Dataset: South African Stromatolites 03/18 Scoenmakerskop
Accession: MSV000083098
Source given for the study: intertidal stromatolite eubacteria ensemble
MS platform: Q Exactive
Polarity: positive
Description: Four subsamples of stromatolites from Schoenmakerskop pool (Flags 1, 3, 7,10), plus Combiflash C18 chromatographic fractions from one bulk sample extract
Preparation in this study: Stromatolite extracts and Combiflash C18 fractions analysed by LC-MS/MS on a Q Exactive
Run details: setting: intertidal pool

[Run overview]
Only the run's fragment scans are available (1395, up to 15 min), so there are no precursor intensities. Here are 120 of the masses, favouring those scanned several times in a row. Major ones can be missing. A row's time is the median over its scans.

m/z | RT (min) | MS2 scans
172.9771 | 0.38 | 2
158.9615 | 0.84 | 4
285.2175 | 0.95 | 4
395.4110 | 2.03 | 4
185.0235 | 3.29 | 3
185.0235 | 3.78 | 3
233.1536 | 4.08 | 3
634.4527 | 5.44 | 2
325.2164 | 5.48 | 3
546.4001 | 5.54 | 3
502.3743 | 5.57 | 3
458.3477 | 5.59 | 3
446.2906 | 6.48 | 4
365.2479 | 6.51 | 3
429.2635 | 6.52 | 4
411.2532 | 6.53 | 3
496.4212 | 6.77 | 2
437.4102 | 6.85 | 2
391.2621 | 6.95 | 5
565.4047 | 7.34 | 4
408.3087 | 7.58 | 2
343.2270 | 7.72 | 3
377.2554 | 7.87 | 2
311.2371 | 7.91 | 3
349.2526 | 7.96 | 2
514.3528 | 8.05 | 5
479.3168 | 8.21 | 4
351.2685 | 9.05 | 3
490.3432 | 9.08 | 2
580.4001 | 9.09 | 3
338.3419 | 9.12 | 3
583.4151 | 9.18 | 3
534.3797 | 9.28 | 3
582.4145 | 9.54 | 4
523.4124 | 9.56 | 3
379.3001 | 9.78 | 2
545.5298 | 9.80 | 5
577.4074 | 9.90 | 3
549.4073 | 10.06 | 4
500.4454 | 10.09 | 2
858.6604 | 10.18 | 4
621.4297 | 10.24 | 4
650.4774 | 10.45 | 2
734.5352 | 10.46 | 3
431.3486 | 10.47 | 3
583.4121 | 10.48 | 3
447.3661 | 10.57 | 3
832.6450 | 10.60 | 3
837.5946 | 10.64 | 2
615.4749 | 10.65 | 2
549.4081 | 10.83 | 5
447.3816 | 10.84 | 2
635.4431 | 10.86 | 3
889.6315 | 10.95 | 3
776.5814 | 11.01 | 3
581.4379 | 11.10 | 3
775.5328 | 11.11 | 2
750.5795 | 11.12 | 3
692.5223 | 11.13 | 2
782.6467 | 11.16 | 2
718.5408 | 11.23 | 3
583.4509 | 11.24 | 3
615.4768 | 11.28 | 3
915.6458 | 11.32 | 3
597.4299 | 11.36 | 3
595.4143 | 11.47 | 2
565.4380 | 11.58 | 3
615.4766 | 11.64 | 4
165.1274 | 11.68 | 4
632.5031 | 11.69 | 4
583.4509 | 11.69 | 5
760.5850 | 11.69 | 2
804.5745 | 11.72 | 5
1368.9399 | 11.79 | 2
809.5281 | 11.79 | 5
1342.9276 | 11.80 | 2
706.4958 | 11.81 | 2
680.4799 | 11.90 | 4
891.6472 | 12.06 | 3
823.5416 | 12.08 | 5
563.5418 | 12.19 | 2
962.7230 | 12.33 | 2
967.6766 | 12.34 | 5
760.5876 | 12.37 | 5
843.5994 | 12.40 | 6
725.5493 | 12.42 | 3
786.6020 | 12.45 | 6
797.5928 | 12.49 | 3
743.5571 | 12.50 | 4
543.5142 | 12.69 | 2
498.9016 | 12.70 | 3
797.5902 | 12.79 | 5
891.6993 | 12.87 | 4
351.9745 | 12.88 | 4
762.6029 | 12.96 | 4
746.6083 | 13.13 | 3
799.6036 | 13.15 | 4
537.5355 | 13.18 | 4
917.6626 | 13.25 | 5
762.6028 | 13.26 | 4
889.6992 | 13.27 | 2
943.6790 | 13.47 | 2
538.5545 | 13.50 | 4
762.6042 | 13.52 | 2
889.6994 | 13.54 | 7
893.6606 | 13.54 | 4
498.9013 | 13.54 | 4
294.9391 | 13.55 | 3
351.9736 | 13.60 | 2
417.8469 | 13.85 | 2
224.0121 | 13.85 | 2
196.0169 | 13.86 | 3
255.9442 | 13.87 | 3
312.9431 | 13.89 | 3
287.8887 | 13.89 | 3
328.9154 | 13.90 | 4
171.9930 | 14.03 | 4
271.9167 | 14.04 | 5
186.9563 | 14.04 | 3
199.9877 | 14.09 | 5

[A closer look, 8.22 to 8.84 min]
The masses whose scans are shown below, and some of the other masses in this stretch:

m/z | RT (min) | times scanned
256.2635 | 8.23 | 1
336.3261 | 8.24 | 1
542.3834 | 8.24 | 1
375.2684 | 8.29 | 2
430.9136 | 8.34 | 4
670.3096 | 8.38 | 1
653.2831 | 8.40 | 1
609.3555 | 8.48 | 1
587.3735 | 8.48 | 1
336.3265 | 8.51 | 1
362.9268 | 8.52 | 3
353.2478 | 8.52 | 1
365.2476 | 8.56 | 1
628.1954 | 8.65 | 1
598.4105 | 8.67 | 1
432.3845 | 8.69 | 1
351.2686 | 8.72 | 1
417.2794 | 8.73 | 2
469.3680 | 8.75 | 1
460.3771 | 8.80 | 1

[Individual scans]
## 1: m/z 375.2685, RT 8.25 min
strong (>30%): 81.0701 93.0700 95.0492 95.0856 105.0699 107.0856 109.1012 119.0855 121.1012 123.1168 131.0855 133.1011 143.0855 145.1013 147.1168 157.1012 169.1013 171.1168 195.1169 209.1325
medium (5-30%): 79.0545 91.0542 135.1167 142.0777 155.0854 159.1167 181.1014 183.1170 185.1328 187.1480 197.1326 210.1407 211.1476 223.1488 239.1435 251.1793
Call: Tentative composition C27H35O+. (p = 0.74).
Peaks:
- 251.1793 C19H23+
- 239.1435 C17H19O+
- 223.1488 C17H19+
- 211.1476 C16H19+
- 210.1407 C16H18+•
- 209.1325 C16H17+
- 197.1326 C15H17+
- 195.1169 C15H15+
- 187.1480 C14H19+
- 185.1328 C14H17+
- 183.1170 C14H15+
- 181.1014 C14H13+
- 171.1168 C13H15+
- 169.1013 C13H13+
- 159.1167 C12H15+
- 157.1012 C12H13+
- 155.0854 C12H11+
- 147.1168 C11H15+
- 145.1013 C11H13+
- 143.0855 C11H11+
- 142.0777 C11H10+•
- 135.1167 C10H15+
- 131.0855 C10H11+
- 123.1168 C9H15+
- 119.0855 C9H11+
- 109.1012 C8H13+
- 107.0856 C8H11+
- 105.0699 C8H9+
- 95.0856 C7H11+
- 95.0492 C6H7O+
- 93.0700 C7H9+
- 91.0542 C7H7+
- 81.0701 C6H9+
- 79.0545 C6H7+
Candidates, with the chance of each:
- 3-hydroxy-10'-apo-alpha-carotenal, CC(C=CC=O)=CC=CC=C(C)C=CC=C(C)C=CC1C(C)=CC(O)CC1(C)C as [M+H-H2O]+: 0.13
- CC(C=CC=O)=CC=CC=C(C)C=CC=C(C)C=CC1C(C)=CC=CC1(C)C as [M+H]+ (in silico): 0.09
- something else: 0.78

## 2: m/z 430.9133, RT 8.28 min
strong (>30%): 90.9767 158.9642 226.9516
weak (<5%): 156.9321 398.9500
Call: Reads as salt cluster ion. (p = 0.84)

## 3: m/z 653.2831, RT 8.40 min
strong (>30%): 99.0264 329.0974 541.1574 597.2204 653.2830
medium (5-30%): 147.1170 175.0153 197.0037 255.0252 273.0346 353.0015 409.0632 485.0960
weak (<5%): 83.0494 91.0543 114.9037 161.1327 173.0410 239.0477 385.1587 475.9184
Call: Neutral losses: C4H8 to 597.2204. Low-mass fragments fit 147.1170 C11H15+.

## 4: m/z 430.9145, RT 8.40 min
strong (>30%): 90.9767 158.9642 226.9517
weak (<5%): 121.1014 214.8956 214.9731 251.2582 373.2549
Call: Reads as salt cluster ion. (p = 0.84)

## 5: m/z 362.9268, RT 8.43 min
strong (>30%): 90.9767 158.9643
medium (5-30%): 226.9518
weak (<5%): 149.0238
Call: Reads as salt cluster ion. (p = 0.94)

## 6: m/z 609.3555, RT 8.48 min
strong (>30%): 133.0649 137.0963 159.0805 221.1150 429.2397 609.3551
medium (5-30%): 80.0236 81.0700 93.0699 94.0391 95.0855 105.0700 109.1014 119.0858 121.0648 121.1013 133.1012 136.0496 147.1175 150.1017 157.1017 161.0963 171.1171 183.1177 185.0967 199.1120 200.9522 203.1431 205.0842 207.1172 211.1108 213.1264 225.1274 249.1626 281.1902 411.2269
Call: Low-mass fragments fit 171.1171 C13H15+, 157.1017 C12H13+, 147.1175 C11H15+, 137.0963 C9H13O+, 121.0648 C8H9O+, 119.0858 C9H11+, 109.1014 C8H13+, 105.0700 C8H9+, 95.0855 C7H11+, 93.0699 C7H9+, 81.0700 C6H9+. Tentative formulas, best first: C38H50NaO5+ 0.09.

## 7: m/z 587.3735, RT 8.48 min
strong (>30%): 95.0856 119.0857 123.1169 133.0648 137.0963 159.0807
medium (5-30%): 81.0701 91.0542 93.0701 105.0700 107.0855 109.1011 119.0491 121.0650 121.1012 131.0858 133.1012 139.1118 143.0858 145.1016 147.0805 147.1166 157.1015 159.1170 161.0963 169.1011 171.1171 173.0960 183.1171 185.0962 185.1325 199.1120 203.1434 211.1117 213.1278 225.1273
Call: Tentative formulas, best first: C38H51O5+ 0.86. The first would be C38H50O5 as [M+H]+. Assuming C38H51O5+: fragment formulas: 225.1273 C16H17O+, 213.1278 C15H17O+, 211.1117 C15H15O+, 203.1434 C14H19O+, 199.1120 C14H15O+, 185.1325 C14H17+, 185.0962 C13H13O+, 183.1171 C14H15+, 173.0960 C12H13O+, 171.1171 C13H15+, 169.1011 C13H13+, 161.0963 C11H13O+, 159.1170 C12H15+, 159.0807 C11H11O+, 157.1015 C12H13+, 147.1166 C11H15+, 147.0805 C10H11O+, 145.1016 C11H13+, 143.0858 C11H11+, 139.1118 C9H15O+, 137.0963 C9H13O+, 133.0648 C9H9O+, 131.0858 C10H11+, 123.1169 C9H15+, 121.0650 C8H9O+, 119.0857 C9H11+, 119.0491 C8H7O+, 109.1011 C8H13+, 107.0855 C8H11+, 105.0700 C8H9+, 95.0856 C7H11+, 93.0701 C7H9+, 91.0542 C7H7+, 81.0701 C6H9+.

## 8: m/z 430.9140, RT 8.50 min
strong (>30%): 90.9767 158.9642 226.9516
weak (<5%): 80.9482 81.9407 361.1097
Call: Reads as salt cluster ion. (p = 0.84)

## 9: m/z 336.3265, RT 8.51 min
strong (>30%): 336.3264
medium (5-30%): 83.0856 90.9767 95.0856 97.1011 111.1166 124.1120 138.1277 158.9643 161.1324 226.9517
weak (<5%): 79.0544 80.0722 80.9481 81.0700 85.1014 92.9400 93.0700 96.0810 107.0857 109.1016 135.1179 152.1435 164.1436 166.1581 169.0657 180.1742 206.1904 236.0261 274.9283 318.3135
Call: Tentative composition C22H42NO+. (p = 0.59).
Peaks:
- 336.3264 precursor
- 206.1904 C14H24N+
- 180.1742 C12H22N+
- 166.1581 C11H20N+
- 164.1436 C11H18N+
- 161.1324 C12H17+
- 152.1435 C10H18N+
- 138.1277 C9H16N+
- 135.1179 C10H15+
- 124.1120 C8H14N+
- 111.1166 C8H15+
- 109.1016 C8H13+
- 107.0857 C8H11+
- 97.1011 C7H13+
- 96.0810 C6H10N+
- 95.0856 C7H11+
- 93.0700 C7H9+
- 85.1014 C6H13+
- 83.0856 C6H11+
- 81.0700 C6H9+
- 79.0544 C6H7+

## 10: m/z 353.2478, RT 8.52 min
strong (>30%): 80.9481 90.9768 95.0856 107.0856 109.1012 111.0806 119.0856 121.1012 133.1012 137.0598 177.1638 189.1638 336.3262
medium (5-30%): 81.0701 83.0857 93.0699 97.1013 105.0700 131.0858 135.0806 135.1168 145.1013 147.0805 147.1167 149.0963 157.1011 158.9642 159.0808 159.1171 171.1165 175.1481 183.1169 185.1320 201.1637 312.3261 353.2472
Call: The ion is C24H33O2+. (p = 0.98).
Peaks:
- 353.2472 precursor
- 201.1637 C15H21+
- 189.1638 C14H21+
- 185.1320 C14H17+
- 183.1169 C14H15+
- 177.1638 C13H21+
- 175.1481 C13H19+
- 171.1165 C13H15+
- 159.1171 C12H15+
- 159.0808 C11H11O+
- 157.1011 C12H13+
- 149.0963 C10H13O+
- 147.1167 C11H15+
- 147.0805 C10H11O+
- 145.1013 C11H13+
- 137.0598 C8H9O2+
- 135.1168 C10H15+
- 135.0806 C9H11O+
- 131.0858 C10H11+
- 119.0856 C9H11+
- 111.0806 C7H11O+
- 109.1012 C8H13+
- 107.0856 C8H11+
- 105.0700 C8H9+
- 97.1013 C7H13+
- 95.0856 C7H11+
- 93.0699 C7H9+
- 83.0857 C6H11+
- 81.0701 C6H9+

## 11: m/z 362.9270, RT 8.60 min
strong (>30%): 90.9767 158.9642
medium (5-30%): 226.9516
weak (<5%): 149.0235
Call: Reads as salt cluster ion. (p = 0.94)

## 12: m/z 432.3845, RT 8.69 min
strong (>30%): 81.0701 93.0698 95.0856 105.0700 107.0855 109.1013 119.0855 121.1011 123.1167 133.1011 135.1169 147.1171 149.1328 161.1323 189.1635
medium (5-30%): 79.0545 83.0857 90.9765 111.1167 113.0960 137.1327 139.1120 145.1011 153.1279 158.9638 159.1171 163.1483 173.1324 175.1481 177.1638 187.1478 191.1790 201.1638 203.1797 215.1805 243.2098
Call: The ion is C28H50NO2+. (p = 0.93).
Peaks:
- 215.1805 C16H23+
- 203.1797 C15H23+
- 201.1638 C15H21+
- 191.1790 C14H23+
- 189.1635 C14H21+
- 187.1478 C14H19+
- 177.1638 C13H21+
- 175.1481 C13H19+
- 173.1324 C13H17+
- 163.1483 C12H19+
- 161.1323 C12H17+
- 159.1171 C12H15+
- 153.1279 C10H17O+
- 149.1328 C11H17+
- 147.1171 C11H15+
- 145.1011 C11H13+
- 139.1120 C9H15O+
- 137.1327 C10H17+
- 135.1169 C10H15+
- 123.1167 C9H15+
- 119.0855 C9H11+
- 113.0960 C7H13O+
- 111.1167 C8H15+
- 109.1013 C8H13+
- 107.0855 C8H11+
- 105.0700 C8H9+
- 95.0856 C7H11+
- 93.0698 C7H9+
- 83.0857 C6H11+
- 81.0701 C6H9+
- 79.0545 C6H7+

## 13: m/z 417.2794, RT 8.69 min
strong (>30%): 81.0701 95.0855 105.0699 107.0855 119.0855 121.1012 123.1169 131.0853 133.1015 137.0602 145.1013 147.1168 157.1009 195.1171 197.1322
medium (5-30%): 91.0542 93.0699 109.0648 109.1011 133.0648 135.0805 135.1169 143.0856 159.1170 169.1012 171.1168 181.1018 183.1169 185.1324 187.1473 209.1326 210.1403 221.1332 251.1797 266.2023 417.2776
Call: Formula only (level 4): ion C29H37O2+; adduct uncertain.
Peaks:
- 417.2776 precursor
- 266.2023 C20H26+•
- 251.1797 C19H23+
- 221.1332 C17H17+
- 210.1403 C16H18+•
- 209.1326 C16H17+
- 197.1322 C15H17+
- 195.1171 C15H15+
- 187.1473 C14H19+
- 185.1324 C14H17+
- 183.1169 C14H15+
- 181.1018 C14H13+
- 171.1168 C13H15+
- 169.1012 C13H13+
- 159.1170 C12H15+
- 157.1009 C12H13+
- 147.1168 C11H15+
- 145.1013 C11H13+
- 143.0856 C11H11+
- 137.0602 C8H9O2+
- 135.1169 C10H15+
- 135.0805 C9H11O+
- 133.0648 C9H9O+
- 131.0853 C10H11+
- 123.1169 C9H15+
- 119.0855 C9H11+
- 109.1011 C8H13+
- 109.0648 C7H9O+
- 107.0855 C8H11+
- 105.0699 C8H9+
- 95.0855 C7H11+
- 93.0699 C7H9+
- 91.0542 C7H7+
- 81.0701 C6H9+

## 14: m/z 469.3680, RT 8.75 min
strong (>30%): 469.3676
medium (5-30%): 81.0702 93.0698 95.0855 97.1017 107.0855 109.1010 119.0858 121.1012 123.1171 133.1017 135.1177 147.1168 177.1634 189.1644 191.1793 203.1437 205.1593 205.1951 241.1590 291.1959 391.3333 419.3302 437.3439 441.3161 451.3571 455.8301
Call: The ion is C31H49O3+. (p = 1.00). Class: Prenol lipids.
Peaks:
- 469.3676 precursor
- 451.3571 C31H47O2+
- 419.3302 C30H43O+
- 291.1959 C18H27O3+
- 241.1590 C17H21O+
- 205.1951 C15H25+
- 205.1593 C14H21O+
- 203.1437 C14H19O+
- 191.1793 C14H23+
- 189.1644 C14H21+
- 177.1634 C13H21+
- 147.1168 C11H15+
- 135.1177 C10H15+
- 123.1171 C9H15+
- 119.0858 C9H11+
- 109.1010 C8H13+
- 107.0855 C8H11+
- 97.1017 C7H13+
- 95.0855 C7H11+
- 93.0698 C7H9+
- 81.0702 C6H9+

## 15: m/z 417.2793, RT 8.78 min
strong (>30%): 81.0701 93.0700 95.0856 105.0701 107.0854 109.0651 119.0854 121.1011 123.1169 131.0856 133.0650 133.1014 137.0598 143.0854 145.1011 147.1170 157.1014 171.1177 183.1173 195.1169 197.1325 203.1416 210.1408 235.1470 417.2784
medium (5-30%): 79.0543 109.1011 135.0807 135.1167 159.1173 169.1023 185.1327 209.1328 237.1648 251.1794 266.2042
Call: Tentative formulas, best first: C29H37O2+ 0.88. Assuming C29H37O2+: peaks explained: 251.1794 C19H23+, 237.1648 C18H21+, 209.1328 C16H17+, 197.1325 C15H17+, 195.1169 C15H15+, 185.1327 C14H17+, 183.1173 C14H15+, 171.1177 C13H15+, 159.1173 C12H15+, 157.1014 C12H13+, 147.1170 C11H15+, 145.1011 C11H13+, 143.0854 C11H11+, 137.0598 C8H9O2+, 135.1167 C10H15+, 135.0807 C9H11O+, 133.0650 C9H9O+, 131.0856 C10H11+, 123.1169 C9H15+, 119.0854 C9H11+, 109.1011 C8H13+, 109.0651 C7H9O+, 107.0854 C8H11+, 105.0701 C8H9+, 95.0856 C7H11+, 93.0700 C7H9+, 81.0701 C6H9+, 79.0543 C6H7+.

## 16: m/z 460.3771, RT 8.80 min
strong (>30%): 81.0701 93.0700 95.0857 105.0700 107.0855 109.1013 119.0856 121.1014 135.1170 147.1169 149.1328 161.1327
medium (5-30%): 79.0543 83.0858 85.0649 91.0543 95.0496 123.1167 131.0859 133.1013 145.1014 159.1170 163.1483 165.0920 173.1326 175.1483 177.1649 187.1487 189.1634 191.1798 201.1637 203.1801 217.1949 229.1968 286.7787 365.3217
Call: Ion C29H50NO3+, likely [M+NH4]+ of C29H46O3; structure open. (p = 0.94).
Peaks:
- 365.3217 C27H41+
- 217.1949 C16H25+
- 203.1801 C15H23+
- 201.1637 C15H21+
- 191.1798 C14H23+
- 189.1634 C14H21+
- 187.1487 C14H19+
- 175.1483 C13H19+
- 173.1326 C13H17+
- 165.0920 C10H13O2+
- 163.1483 C12H19+
- 161.1327 C12H17+
- 159.1170 C12H15+
- 149.1328 C11H17+
- 147.1169 C11H15+
- 145.1014 C11H13+
- 135.1170 C10H15+
- 131.0859 C10H11+
- 123.1167 C9H15+
- 119.0856 C9H11+
- 109.1013 C8H13+
- 107.0855 C8H11+
- 105.0700 C8H9+
- 95.0857 C7H11+
- 95.0496 C6H7O+
- 93.0700 C7H9+
- 91.0543 C7H7+
- 85.0649 C5H9O+
- 83.0858 C6H11+
- 81.0701 C6H9+
- 79.0543 C6H7+

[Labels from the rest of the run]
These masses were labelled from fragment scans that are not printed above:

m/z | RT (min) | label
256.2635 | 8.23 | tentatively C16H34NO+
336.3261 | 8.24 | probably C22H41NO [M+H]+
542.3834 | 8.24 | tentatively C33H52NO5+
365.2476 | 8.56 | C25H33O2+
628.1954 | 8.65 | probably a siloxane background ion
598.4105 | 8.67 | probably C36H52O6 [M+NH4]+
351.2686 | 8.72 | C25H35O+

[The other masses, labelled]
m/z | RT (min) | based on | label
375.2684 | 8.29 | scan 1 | tentatively C27H35O+
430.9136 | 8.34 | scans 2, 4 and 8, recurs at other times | probably a salt cluster ion (perhaps background, or a peak's tail)
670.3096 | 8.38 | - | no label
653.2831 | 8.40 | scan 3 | no label
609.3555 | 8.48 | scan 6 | no label
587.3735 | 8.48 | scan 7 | no label
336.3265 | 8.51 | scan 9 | tentatively C22H42NO+
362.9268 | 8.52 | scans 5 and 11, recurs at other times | probably a salt cluster ion (perhaps background, or a peak's tail)
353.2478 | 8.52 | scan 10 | C24H33O2+
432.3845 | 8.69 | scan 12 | C28H50NO2+
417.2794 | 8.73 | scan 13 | C29H37O2+
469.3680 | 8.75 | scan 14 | C31H49O3+
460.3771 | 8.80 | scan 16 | probably C29H46O3 [M+NH4]+